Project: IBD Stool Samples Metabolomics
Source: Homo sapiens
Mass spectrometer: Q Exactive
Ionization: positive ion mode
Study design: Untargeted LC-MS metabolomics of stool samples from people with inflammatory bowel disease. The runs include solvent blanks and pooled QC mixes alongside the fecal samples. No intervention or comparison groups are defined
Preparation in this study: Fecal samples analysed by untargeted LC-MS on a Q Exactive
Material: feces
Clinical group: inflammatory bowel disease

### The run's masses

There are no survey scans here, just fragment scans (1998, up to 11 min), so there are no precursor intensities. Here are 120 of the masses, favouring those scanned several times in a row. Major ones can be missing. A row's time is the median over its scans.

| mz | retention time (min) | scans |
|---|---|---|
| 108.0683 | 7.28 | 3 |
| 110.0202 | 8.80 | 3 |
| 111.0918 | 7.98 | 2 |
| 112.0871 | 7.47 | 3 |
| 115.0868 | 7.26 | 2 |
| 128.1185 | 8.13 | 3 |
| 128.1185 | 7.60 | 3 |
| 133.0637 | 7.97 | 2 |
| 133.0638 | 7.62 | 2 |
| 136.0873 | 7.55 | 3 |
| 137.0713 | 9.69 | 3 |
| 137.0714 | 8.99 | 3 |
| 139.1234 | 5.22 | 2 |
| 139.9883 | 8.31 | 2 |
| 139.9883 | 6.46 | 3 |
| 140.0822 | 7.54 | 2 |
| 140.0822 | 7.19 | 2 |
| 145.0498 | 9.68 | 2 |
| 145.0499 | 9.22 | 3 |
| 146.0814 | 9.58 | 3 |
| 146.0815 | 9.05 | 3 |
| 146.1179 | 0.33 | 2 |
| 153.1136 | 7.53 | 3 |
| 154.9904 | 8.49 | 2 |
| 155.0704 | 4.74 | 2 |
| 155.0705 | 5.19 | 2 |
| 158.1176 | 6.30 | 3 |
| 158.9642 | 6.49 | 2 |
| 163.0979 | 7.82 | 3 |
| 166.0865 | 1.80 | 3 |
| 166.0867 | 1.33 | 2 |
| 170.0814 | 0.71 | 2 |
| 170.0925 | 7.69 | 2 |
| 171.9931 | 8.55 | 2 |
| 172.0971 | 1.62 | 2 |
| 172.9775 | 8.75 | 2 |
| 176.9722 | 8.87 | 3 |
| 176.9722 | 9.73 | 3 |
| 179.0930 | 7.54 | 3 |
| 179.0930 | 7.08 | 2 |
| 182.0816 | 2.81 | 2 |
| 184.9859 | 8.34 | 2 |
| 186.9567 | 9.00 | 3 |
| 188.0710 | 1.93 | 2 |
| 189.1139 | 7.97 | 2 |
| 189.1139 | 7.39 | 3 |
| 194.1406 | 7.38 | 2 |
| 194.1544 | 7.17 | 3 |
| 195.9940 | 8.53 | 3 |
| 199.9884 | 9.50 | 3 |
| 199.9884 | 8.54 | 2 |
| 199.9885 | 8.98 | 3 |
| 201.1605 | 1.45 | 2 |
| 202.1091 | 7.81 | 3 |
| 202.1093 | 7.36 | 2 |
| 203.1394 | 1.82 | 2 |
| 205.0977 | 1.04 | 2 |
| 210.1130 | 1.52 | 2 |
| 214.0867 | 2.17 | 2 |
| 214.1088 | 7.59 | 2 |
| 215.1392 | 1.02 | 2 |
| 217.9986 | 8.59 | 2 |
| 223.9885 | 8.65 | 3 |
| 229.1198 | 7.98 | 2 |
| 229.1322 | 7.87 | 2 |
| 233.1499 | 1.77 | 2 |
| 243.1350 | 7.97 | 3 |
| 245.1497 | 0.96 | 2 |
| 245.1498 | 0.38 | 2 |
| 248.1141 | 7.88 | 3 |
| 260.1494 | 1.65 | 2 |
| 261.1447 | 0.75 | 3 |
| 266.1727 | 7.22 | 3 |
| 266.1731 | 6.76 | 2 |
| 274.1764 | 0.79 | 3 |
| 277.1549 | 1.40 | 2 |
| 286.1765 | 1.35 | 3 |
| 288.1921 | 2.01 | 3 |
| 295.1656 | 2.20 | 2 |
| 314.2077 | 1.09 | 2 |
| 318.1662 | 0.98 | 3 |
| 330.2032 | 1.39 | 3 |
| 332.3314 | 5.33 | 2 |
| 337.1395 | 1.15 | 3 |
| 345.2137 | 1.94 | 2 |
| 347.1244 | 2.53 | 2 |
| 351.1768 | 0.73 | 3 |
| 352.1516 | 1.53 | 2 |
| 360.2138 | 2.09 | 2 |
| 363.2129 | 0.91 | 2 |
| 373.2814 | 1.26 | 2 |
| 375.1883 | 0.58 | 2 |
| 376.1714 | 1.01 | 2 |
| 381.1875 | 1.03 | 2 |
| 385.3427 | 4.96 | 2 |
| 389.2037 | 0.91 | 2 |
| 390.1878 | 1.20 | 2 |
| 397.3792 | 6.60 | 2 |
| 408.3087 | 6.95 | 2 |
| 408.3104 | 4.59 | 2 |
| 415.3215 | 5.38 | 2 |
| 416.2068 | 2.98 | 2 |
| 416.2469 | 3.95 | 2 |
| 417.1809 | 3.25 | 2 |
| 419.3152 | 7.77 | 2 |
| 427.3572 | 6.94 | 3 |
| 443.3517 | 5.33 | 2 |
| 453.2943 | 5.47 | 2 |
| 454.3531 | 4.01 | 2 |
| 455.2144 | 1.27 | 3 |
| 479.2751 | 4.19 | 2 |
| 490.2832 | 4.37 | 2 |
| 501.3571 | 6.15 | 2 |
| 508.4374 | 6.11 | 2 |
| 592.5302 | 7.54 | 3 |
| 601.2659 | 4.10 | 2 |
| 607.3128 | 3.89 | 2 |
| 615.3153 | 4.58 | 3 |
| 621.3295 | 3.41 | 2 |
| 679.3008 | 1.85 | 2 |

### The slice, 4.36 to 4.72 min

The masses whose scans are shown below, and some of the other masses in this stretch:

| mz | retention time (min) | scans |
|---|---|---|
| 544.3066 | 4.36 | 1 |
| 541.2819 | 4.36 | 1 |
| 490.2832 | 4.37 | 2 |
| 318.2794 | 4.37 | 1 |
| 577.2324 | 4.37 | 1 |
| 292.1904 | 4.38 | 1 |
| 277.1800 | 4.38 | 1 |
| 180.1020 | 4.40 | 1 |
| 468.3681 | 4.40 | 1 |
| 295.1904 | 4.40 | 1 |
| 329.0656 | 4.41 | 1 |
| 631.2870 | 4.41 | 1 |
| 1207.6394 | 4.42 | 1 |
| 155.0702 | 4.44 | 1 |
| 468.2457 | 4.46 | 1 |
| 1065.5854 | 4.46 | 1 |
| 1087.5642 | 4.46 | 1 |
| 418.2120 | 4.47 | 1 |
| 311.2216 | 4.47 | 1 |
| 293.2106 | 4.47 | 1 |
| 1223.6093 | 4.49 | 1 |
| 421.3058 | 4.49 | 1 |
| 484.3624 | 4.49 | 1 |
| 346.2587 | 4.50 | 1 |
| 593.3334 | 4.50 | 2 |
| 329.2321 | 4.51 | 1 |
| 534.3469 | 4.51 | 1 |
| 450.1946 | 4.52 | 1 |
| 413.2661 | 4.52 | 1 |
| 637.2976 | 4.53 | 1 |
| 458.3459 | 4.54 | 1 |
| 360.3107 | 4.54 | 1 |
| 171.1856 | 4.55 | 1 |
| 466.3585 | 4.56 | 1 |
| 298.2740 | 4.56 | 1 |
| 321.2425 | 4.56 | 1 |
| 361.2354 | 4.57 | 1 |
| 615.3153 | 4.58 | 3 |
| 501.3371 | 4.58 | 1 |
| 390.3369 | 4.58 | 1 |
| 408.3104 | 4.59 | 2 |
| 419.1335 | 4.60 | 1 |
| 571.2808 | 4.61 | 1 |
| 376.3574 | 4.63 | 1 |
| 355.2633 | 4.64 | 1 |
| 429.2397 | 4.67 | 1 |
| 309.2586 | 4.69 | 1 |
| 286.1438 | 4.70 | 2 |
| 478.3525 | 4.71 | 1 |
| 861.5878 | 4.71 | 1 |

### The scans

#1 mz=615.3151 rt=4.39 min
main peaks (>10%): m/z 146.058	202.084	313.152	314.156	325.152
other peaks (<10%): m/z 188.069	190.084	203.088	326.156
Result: Likely Urobilinogen, CCC1=C(C)C(Cc2[nH]c(Cc3[nH]c(CC4NC(=O)C(C)=C4CC)c(C)c3CCC(=O)O)c(CCC(=O)O)c2C)NC1=O (C33H44N4O6, [M+Na]+). Estimated probability 0.73.
Fragment ions:
- 146.058 C7H9NNaO+
- 188.069 C9H11NNaO2+
- 190.084 C9H13NNaO2+
- 202.084 C10H13NNaO2+
- 313.152 C16H22N2NaO3+
Structure candidates for C33H44N4O6 [M+Na]+, most likely first:
- Urobilinogen, CCC1=C(C)C(Cc2[nH]c(Cc3[nH]c(CC4NC(=O)C(C)=C4CC)c(C)c3CCC(=O)O)c(CCC(=O)O)c2C)NC1=O (73%)
- CCC1=C(C)C(Cc2[nH]c(Cc3[nH]c(CC4NC(=O)C(CC)=C4C)c(C)c3CCC(=O)O)c(CCC(=O)O)c2C)NC1=O (8%)
- none of these (19%)

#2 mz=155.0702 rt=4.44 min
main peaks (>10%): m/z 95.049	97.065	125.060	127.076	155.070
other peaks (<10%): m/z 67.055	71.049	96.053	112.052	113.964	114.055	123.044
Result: Ion formula C8H11O3+; adduct and structure open. Estimated probability 1.00.
Fragment ions:
- 67.055 C5H7+ (C3H4O3 lost)
- 71.049 C4H7O+ (C4H4O2 lost)
- 95.049 C6H7O+ (C2H4O2 lost)
- 97.065 C6H9O+ (C2H2O2 lost)
- 123.044 C7H7O2+ (CH4O lost)
- 125.060 C7H9O2+ (CH2O lost)
- 127.076 C7H11O2+ (CO lost)
- 155.070 C8H11O3+ precursor

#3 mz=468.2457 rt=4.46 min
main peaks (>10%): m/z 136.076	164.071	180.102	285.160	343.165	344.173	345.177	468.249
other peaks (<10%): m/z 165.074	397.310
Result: Small ions: 136.076 C8H10NO+.

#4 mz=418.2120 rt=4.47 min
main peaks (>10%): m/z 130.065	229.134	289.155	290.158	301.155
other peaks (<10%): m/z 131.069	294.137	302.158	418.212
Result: C25H28N3O3+; most likely C25H27N3O3 as [M+H]+. No structure assigned. Estimated probability 0.89.
Fragment ions:
- 130.065 C9H8N+
- 229.134 C14H17N2O+ (C11H11NO2 lost)
- 289.155 C16H21N2O3+ (C9H7N lost)
- 301.155 C17H21N2O3+ (C8H7N lost)
- 418.212 C25H28N3O3+ precursor

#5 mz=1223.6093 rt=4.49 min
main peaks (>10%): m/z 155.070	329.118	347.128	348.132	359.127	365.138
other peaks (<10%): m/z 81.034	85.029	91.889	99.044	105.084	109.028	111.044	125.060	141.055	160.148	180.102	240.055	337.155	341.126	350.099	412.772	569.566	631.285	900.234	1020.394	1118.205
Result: Small ions: 155.070 C8H11O3+, 141.055 C7H9O3+, 111.044 C6H7O2+, 109.028 C6H5O2+, 99.044 C5H7O2+, 81.034 C5H5O+.

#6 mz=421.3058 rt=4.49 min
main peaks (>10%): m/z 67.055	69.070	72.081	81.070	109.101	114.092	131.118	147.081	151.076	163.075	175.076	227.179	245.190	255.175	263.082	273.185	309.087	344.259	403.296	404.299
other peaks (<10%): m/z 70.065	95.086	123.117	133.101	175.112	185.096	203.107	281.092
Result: C24H41N2O4+; most likely C24H40N2O4 as [M+H]+. No structure assigned. Estimated probability 0.83.
Fragment ions:
- 67.055 C5H7+
- 69.070 C5H9+
- 70.065 C4H8N+
- 72.081 C4H10N+
- 81.070 C6H9+
- 95.086 C7H11+
- 109.101 C8H13+
- 114.092 C6H12NO+
- 123.117 C9H15+
- 131.118 C6H15N2O+
- 133.101 C10H13+
- 147.081 C10H11O+
- 151.076 C9H11O2+
- 163.075 C10H11O2+
- 175.076 C11H11O2+
- 175.112 C12H15O+
- 185.096 C13H13O+
- 203.107 C13H15O2+
- 227.179 C17H23+ (C7H18N2O4 lost)
- 245.190 C17H25O+ (C7H16N2O3 lost)
- 273.185 C18H25O2+ (C6H16N2O2 lost)
- 344.259 C22H34NO2+ (C2H7NO2 lost)
- 403.296 C24H39N2O3+ (H2O lost)

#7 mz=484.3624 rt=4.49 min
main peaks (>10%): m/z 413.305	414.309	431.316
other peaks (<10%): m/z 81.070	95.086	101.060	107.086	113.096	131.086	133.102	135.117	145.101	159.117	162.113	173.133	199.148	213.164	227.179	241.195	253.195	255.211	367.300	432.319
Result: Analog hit: trihydroxycholestanoic acid | CC(CCCC(C)C1CCC2C3C(O)CC4CC(O)CCC4(C)C3CC(O)C12C)C(=O)O | [M+NH4]+ | delta +15.9949 | +O. So [M+NH4]+ of C27H46O6. Reads as an extra oxygen (hydroxylated or oxidized form). The link is tentative.
Fragment ions:
- 81.070 C6H9+
- 95.086 C7H11+
- 107.086 C8H11+
- 113.096 C7H13O+
- 131.086 C10H11+
- 133.102 C10H13+
- 135.117 C10H15+
- 145.101 C11H13+
- 159.117 C12H15+
- 173.133 C13H17+
- 199.148 C15H19+
- 213.164 C16H21+
- 227.179 C17H23+
- 241.195 C18H25+
- 253.195 C19H25+
- 255.211 C19H27+
- 413.305 C27H41O3+
- 431.316 C27H43O4+ (2 H2O + NH3 lost)

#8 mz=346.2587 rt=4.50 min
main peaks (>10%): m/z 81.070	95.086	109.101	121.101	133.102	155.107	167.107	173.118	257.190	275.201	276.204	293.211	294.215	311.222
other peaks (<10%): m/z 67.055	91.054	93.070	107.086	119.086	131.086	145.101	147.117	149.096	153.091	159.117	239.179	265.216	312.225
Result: Level 3: related to the [M+NH4]+ ion of alprostadil, CCCCCC(O)C=CC1C(O)CC(=O)C1CCCCCCC(=O)O, with -C2H2 (-26.0157 Da). Likely C18H32O5, observed as [M+NH4]+. The link is tentative.
Fragment ions:
- 67.055 C5H7+
- 81.070 C6H9+
- 91.054 C7H7+
- 93.070 C7H9+
- 95.086 C7H11+
- 107.086 C8H11+
- 109.101 C8H13+
- 119.086 C9H11+
- 121.101 C9H13+
- 131.086 C10H11+
- 133.102 C10H13+
- 145.101 C11H13+
- 147.117 C11H15+
- 159.117 C12H15+
- 257.190 C18H25O+
- 265.216 C17H29O2+
- 275.201 C18H27O2+
- 293.211 C18H29O3+ (2 H2O + NH3 lost)
- 311.222 C18H31O4+ (H2O + NH3 lost)

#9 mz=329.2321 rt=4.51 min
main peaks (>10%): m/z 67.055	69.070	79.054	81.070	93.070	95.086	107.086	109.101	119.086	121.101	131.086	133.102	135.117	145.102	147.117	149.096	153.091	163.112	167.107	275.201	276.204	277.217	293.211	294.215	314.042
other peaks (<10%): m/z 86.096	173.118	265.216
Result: Appears at about the same time as scan 8, and together they fit one molecule, C18H32O5, as [M+NH4]+ there and [M+H]+ here. So this ion is probably C18H33O5+.
Fragment ions:
- 67.055 C5H7+
- 69.070 C5H9+
- 79.054 C6H7+
- 81.070 C6H9+
- 93.070 C7H9+
- 95.086 C7H11+
- 107.086 C8H11+
- 109.101 C8H13+
- 119.086 C9H11+
- 121.101 C9H13+
- 131.086 C10H11+
- 133.102 C10H13+
- 135.117 C10H15+ (C8H18O5 lost)
- 145.102 C11H13+
- 147.117 C11H15+
- 149.096 C10H13O+
- 153.091 C9H13O2+ (C9H20O3 lost)
- 163.112 C11H15O+
- 167.107 C10H15O2+ (C8H18O3 lost)
- 173.118 C9H17O3+ (C9H16O2 lost)
- 265.216 C17H29O2+ (CH2O2 + H2O lost)
- 275.201 C18H27O2+ (3 H2O lost)
- 293.211 C18H29O3+ (2 H2O lost)

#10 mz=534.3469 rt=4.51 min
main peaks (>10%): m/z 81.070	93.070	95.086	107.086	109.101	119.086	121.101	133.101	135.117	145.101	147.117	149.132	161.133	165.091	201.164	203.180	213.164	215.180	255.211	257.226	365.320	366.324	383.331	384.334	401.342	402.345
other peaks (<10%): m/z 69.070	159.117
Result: C27H52NO7S+; most likely C27H48O7S as [M+NH4]+. No structure assigned. This scan alone may not settle the call. Estimated probability 0.91.
Fragment ions:
- 69.070 C5H9+
- 81.070 C6H9+
- 93.070 C7H9+
- 95.086 C7H11+
- 107.086 C8H11+
- 109.101 C8H13+
- 119.086 C9H11+
- 121.101 C9H13+
- 133.101 C10H13+
- 135.117 C10H15+
- 145.101 C11H13+
- 147.117 C11H15+
- 149.132 C11H17+
- 159.117 C12H15+
- 161.133 C12H17+
- 165.091 C10H13O2+
- 201.164 C15H21+
- 203.180 C15H23+
- 213.164 C16H21+
- 215.180 C16H23+
- 255.211 C19H27+
- 257.226 C19H29+

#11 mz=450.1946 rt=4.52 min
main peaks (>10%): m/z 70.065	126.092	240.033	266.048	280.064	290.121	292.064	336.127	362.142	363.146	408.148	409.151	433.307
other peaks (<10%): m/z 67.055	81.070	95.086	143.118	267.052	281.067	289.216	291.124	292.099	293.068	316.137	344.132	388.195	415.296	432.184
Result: Tentative composition C23H32NO6S+. Estimated probability 0.75.
Fragment ions:
- 67.055 C5H7+
- 70.065 C4H8N+
- 81.070 C6H9+
- 95.086 C7H11+
- 126.092 C7H12NO+
- 240.033 C10H10NO4S+
- 266.048 C12H12NO4S+ (C11H20O2 lost)
- 280.064 C13H14NO4S+ (C10H18O2 lost)
- 289.216 C19H29O2+ (C4H3NO4S lost)
- 290.121 C16H20NO2S+ (C7H12O4 lost)
- 292.064 C14H14NO4S+ (C9H18O2 lost)
- 316.137 C18H22NO2S+ (C5H10O4 lost)
- 336.127 C17H22NO4S+ (C6H10O2 lost)
- 344.132 C19H22NO3S+ (C4H10O3 lost)
- 362.142 C19H24NO4S+ (C4H8O2 lost)
- 388.195 C22H30NO3S+ (CH2O3 lost)
- 408.148 C20H26NO6S+ (C3H6 lost)
- 432.184 C23H30NO5S+ (H2O lost)

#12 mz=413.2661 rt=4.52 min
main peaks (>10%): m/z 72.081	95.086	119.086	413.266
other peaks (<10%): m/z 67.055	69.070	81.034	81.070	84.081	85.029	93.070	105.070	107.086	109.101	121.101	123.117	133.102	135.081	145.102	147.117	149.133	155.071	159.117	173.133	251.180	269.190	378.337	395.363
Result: Small ions: 173.133 C13H17+, 159.117 C12H15+, 155.071 C8H11O3+, 149.133 C11H17+, 147.117 C11H15+, 145.102 C11H13+, 135.081 C9H11O+, 133.102 C10H13+, 123.117 C9H15+, 121.101 C9H13+, 119.086 C9H11+, 109.101 C8H13+, 107.086 C8H11+, 105.070 C8H9+, 95.086 C7H11+, 93.070 C7H9+, 85.029 C4H5O2+, 84.081 C5H10N+, 81.070 C6H9+, 81.034 C5H5O+, 72.081 C4H10N+, 69.070 C5H9+, 67.055 C5H7+. Commonly read as 84.081 (lysine or pipecolate immonium), though other structures fit. Candidate ion formulas, none certain: C21H37N2O6+, score 0.09.

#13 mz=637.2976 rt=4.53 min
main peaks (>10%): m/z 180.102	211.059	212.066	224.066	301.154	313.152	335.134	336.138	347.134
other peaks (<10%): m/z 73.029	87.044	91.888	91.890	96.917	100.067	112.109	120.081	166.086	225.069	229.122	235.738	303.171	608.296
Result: Appears at about the same time as scan 1, and the two masses fit one molecule, C33H44N4O6, as [M+Na]+ there and [M+2Na-H]+ here. From this scan alone: Small ions: 120.081 C8H10N+, 87.044 C4H7O2+, 73.029 C3H5O2+.

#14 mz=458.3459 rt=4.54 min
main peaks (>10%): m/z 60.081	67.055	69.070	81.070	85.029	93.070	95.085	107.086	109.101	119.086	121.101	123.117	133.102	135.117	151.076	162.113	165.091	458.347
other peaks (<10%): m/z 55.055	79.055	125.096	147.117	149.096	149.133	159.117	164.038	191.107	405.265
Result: Level 3: CAR 18:1;O2 | C25H47NO6 | [M+H]+.
Fragment ions:
- 55.055 C4H7+
- 60.081 C3H10N+
- 67.055 C5H7+
- 69.070 C5H9+
- 79.055 C6H7+
- 81.070 C6H9+
- 85.029 C4H5O2+
- 93.070 C7H9+
- 95.085 C7H11+
- 107.086 C8H11+
- 109.101 C8H13+
- 119.086 C9H11+
- 121.101 C9H13+
- 123.117 C9H15+
- 125.096 C8H13O+
- 133.102 C10H13+
- 135.117 C10H15+
- 147.117 C11H15+
- 149.096 C10H13O+
- 149.133 C11H17+
- 151.076 C9H11O2+
- 159.117 C12H15+
- 162.113 C7H16NO3+
- 165.091 C10H13O2+
- 191.107 C12H15O2+
- 458.347 C25H48NO6+ precursor

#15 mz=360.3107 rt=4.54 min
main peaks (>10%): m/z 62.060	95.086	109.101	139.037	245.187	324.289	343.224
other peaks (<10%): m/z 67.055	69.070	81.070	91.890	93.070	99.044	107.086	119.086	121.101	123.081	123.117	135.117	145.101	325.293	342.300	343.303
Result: Tentative composition C20H42NO4+. Much of the strong signal is not assigned to this ion.

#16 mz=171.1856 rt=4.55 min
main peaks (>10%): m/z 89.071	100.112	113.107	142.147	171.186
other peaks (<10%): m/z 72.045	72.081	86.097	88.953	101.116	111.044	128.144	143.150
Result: C10H23N2+; most likely C10H22N2 as [M+H]+. No structure assigned. Estimated probability 0.87.
Fragment ions:
- 72.081 C4H10N+ (C6H13N lost)
- 86.097 C5H12N+ (C5H11N lost)
- 100.112 C6H14N+ (C4H9N lost)
- 113.107 C6H13N2+ (C4H10 lost)
- 128.144 C8H18N+ (C2H5N lost)
- 171.186 C10H23N2+ precursor
Structure candidates for C10H22N2 [M+H]+, most likely first:
- N,N,N',N'-tetraethylethene-1,2-diamine, CCN(C=CN(CC)CC)CC (17%)
- none of these (83%)

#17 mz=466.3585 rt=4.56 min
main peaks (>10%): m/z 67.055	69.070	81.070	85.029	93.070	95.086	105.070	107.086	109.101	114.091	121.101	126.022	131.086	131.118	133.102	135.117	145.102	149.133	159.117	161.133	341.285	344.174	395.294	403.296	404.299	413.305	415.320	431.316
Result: Small ions: 161.133 C12H17+, 159.117 C12H15+, 149.133 C11H17+, 145.102 C11H13+, 135.117 C10H15+, 133.102 C10H13+, 131.118 C6H15N2O+, 131.086 C10H11+, 121.101 C9H13+, 114.091 C6H12NO+, 109.101 C8H13+, 107.086 C8H11+, 105.070 C8H9+, 95.086 C7H11+, 93.070 C7H9+, 85.029 C4H5O2+, 81.070 C6H9+, 69.070 C5H9+, 67.055 C5H7+.

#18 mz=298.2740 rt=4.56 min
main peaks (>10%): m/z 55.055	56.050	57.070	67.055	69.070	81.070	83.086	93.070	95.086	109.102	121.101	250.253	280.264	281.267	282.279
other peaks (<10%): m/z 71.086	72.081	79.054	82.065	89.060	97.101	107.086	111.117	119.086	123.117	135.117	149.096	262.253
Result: Ion formula C18H36NO2+; adduct and structure open. Estimated probability 0.99.
Fragment ions:
- 55.055 C4H7+
- 56.050 C3H6N+
- 57.070 C4H9+
- 67.055 C5H7+
- 69.070 C5H9+
- 71.086 C5H11+
- 72.081 C4H10N+
- 79.054 C6H7+
- 81.070 C6H9+
- 82.065 C5H8N+
- 83.086 C6H11+
- 93.070 C7H9+
- 95.086 C7H11+
- 97.101 C7H13+
- 107.086 C8H11+
- 109.102 C8H13+ (C10H23NO2 lost)
- 111.117 C8H15+ (C10H21NO2 lost)
- 119.086 C9H11+
- 121.101 C9H13+
- 123.117 C9H15+ (C9H21NO2 lost)
- 135.117 C10H15+
- 149.096 C10H13O+
- 250.253 C17H32N+ (CH4O2 lost)
- 262.253 C18H32N+ (2 H2O lost)
- 280.264 C18H34NO+ (H2O lost)

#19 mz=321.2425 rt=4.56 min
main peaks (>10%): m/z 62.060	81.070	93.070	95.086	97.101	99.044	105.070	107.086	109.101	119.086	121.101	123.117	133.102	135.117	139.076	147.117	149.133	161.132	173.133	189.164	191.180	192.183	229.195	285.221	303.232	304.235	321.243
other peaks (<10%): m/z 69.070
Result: C20H33O3+; most likely C20H32O3 as [M+H]+. No structure assigned. Estimated probability 0.84.
Fragment ions:
- 69.070 C5H9+
- 81.070 C6H9+
- 93.070 C7H9+
- 95.086 C7H11+
- 97.101 C7H13+
- 99.044 C5H7O2+
- 105.070 C8H9+
- 107.086 C8H11+
- 109.101 C8H13+
- 119.086 C9H11+
- 121.101 C9H13+
- 123.117 C9H15+ (C11H18O3 lost)
- 133.102 C10H13+ (C10H20O3 lost)
- 135.117 C10H15+ (C10H18O3 lost)
- 139.076 C8H11O2+ (C12H22O lost)
- 147.117 C11H15+ (C9H18O3 lost)
- 149.133 C11H17+ (C9H16O3 lost)
- 161.132 C12H17+ (C8H16O3 lost)
- 173.133 C13H17+ (C7H16O3 lost)
- 189.164 C14H21+ (C6H12O3 lost)
- 191.180 C14H23+ (C6H10O3 lost)
- 229.195 C17H25+ (C3H8O3 lost)
- 285.221 C20H29O+ (2 H2O lost)
- 303.232 C20H31O2+ (H2O lost)
- 321.243 C20H33O3+ precursor

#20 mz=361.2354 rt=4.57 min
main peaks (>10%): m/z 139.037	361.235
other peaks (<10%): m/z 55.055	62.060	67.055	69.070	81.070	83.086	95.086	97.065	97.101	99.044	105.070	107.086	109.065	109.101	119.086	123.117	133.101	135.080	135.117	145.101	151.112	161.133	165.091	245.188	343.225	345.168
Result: Tentative composition C20H34NaO4+. Estimated probability 0.87.
Fragment ions:
- 55.055 C4H7+
- 67.055 C5H7+
- 69.070 C5H9+
- 81.070 C6H9+
- 83.086 C6H11+
- 95.086 C7H11+
- 97.065 C6H9O+
- 97.101 C7H13+
- 99.044 C5H7O2+
- 105.070 C8H9+
- 107.086 C8H11+
- 109.065 C7H9O+
- 109.101 C8H13+
- 119.086 C9H11+
- 123.117 C9H15+
- 133.101 C10H13+
- 135.080 C9H11O+
- 135.117 C10H15+
- 139.037 C5H8NaO3+
- 145.101 C11H13+
- 151.112 C10H15O+
- 161.133 C12H17+
- 165.091 C10H13O2+ (C10H21NaO2 lost)
- 245.188 C15H26NaO+ (C5H8O3 lost)
- 343.225 C20H32NaO3+ (H2O lost)
- 361.235 C20H34NaO4+ precursor

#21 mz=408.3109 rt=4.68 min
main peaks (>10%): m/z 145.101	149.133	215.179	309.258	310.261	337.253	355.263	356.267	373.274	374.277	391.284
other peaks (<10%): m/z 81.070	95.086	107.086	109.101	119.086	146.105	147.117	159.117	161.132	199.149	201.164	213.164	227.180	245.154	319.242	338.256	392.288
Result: Formula C24H38O4, ion [M+NH4]+. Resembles 12-Ketolithocholic acid (CC(CCC(=O)O)C1CCC2C3CCC4CC(O)CCC4(C)C3CC(=O)C12C) but not peak for peak; possibly an isomer.
Fragment ions:
- 81.070 C6H9+
- 95.086 C7H11+
- 107.086 C8H11+
- 109.101 C8H13+
- 119.086 C9H11+
- 145.101 C11H13+
- 147.117 C11H15+
- 149.133 C11H17+
- 159.117 C12H15+
- 161.132 C12H17+
- 199.149 C15H19+
- 201.164 C15H21+
- 213.164 C16H21+
- 215.179 C16H23+ (C8H19NO4 lost)
- 309.258 C23H33+
- 337.253 C24H33O+
- 355.263 C24H35O2+ (2 H2O + NH3 lost)
- 373.274 C24H37O3+ (H2O + NH3 lost)
- 391.284 C24H39O4+ (NH3 lost)

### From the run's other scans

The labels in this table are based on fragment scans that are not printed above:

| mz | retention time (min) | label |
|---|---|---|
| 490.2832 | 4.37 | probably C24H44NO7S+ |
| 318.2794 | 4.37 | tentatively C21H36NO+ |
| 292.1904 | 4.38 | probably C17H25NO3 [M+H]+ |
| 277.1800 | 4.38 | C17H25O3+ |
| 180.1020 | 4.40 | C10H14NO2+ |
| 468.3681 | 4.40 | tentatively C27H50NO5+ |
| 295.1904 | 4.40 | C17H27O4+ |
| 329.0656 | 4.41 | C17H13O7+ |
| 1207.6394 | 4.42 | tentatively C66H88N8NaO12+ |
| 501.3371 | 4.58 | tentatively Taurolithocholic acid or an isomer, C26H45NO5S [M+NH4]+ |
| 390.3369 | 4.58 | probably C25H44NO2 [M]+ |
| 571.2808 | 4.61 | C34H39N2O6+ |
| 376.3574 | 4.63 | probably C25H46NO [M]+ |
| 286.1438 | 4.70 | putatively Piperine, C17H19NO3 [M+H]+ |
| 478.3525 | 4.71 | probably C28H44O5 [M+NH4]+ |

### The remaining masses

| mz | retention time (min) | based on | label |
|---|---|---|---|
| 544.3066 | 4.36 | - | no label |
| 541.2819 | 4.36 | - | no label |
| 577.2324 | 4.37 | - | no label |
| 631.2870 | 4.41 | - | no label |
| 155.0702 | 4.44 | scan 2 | C8H11O3+ |
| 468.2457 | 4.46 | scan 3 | no label |
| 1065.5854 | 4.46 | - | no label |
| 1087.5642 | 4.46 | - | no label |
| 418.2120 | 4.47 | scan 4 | probably C25H27N3O3 [M+H]+ |
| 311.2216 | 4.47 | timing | probably [M+H-H2O]+ of the molecule that gives 346.2587 (C18H32O5) |
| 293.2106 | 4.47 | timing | probably [M+H-2H2O]+ of the molecule that gives 346.2587 (C18H32O5) |
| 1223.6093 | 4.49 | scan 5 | no label |
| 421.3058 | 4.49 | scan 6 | probably C24H40N2O4 [M+H]+ |
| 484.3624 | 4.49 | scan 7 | probably C27H46O6 [M+NH4]+ |
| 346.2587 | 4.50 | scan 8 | probably C18H32O5 [M+NH4]+ |
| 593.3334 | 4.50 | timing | probably [M+H]+ of the molecule that gives 615.3153 (likely Urobilinogen) |
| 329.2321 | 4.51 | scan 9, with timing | probably [M+H]+ of the molecule that gives 346.2587 (C18H32O5) |
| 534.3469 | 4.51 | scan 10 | probably C27H48O7S [M+NH4]+ |
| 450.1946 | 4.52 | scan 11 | tentatively C23H32NO6S+ |
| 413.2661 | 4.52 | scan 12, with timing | probably [M+Na]+ of the molecule that gives 408.3104 (tentatively 12-Ketolithocholic acid or an isomer) |
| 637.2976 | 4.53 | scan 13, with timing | probably [M+2Na-H]+ of the molecule that gives 615.3153 (likely Urobilinogen) |
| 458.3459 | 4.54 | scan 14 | CAR 18:1;O2, C25H47NO6 [M+H]+ |
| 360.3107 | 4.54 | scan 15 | tentatively C20H42NO4+ (the spectrum may be mixed) |
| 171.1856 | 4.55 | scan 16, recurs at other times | probably C10H22N2 [M+H]+ (perhaps background, or a peak's tail) |
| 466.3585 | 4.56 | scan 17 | no label |
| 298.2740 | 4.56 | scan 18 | C18H36NO2+ |
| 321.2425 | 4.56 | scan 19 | probably C20H32O3 [M+H]+ |
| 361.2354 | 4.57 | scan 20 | tentatively C20H34NaO4+ |
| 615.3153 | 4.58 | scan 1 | likely Urobilinogen, C33H44N4O6 [M+Na]+ |
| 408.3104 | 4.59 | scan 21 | tentatively 12-Ketolithocholic acid or an isomer, C24H38O4 [M+NH4]+ |
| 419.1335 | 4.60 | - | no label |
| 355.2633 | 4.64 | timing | probably [M+H-2H2O]+ of the molecule that gives 408.3104 (tentatively 12-Ketolithocholic acid or an isomer) |
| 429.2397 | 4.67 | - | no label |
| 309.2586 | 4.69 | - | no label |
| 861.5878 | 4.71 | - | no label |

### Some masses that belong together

- At 4.50 min, 4 masses probably come from one molecule, C18H32O5: 346.2587 [M+NH4]+, 329.2321 [M+H]+, 311.2216 [M+H-H2O]+ and 293.2106 [M+H-2H2O]+.
- At 4.58 min, 3 masses probably come from one molecule, likely Urobilinogen (C33H44N4O6): 615.3153 [M+Na]+, 593.3334 [M+H]+ and 637.2976 [M+2Na-H]+.
- At 4.59 min, 3 masses probably come from one molecule, tentatively 12-Ketolithocholic acid or an isomer (C24H38O4): 408.3104 [M+NH4]+, 413.2661 [M+Na]+ and 355.2633 [M+H-2H2O]+.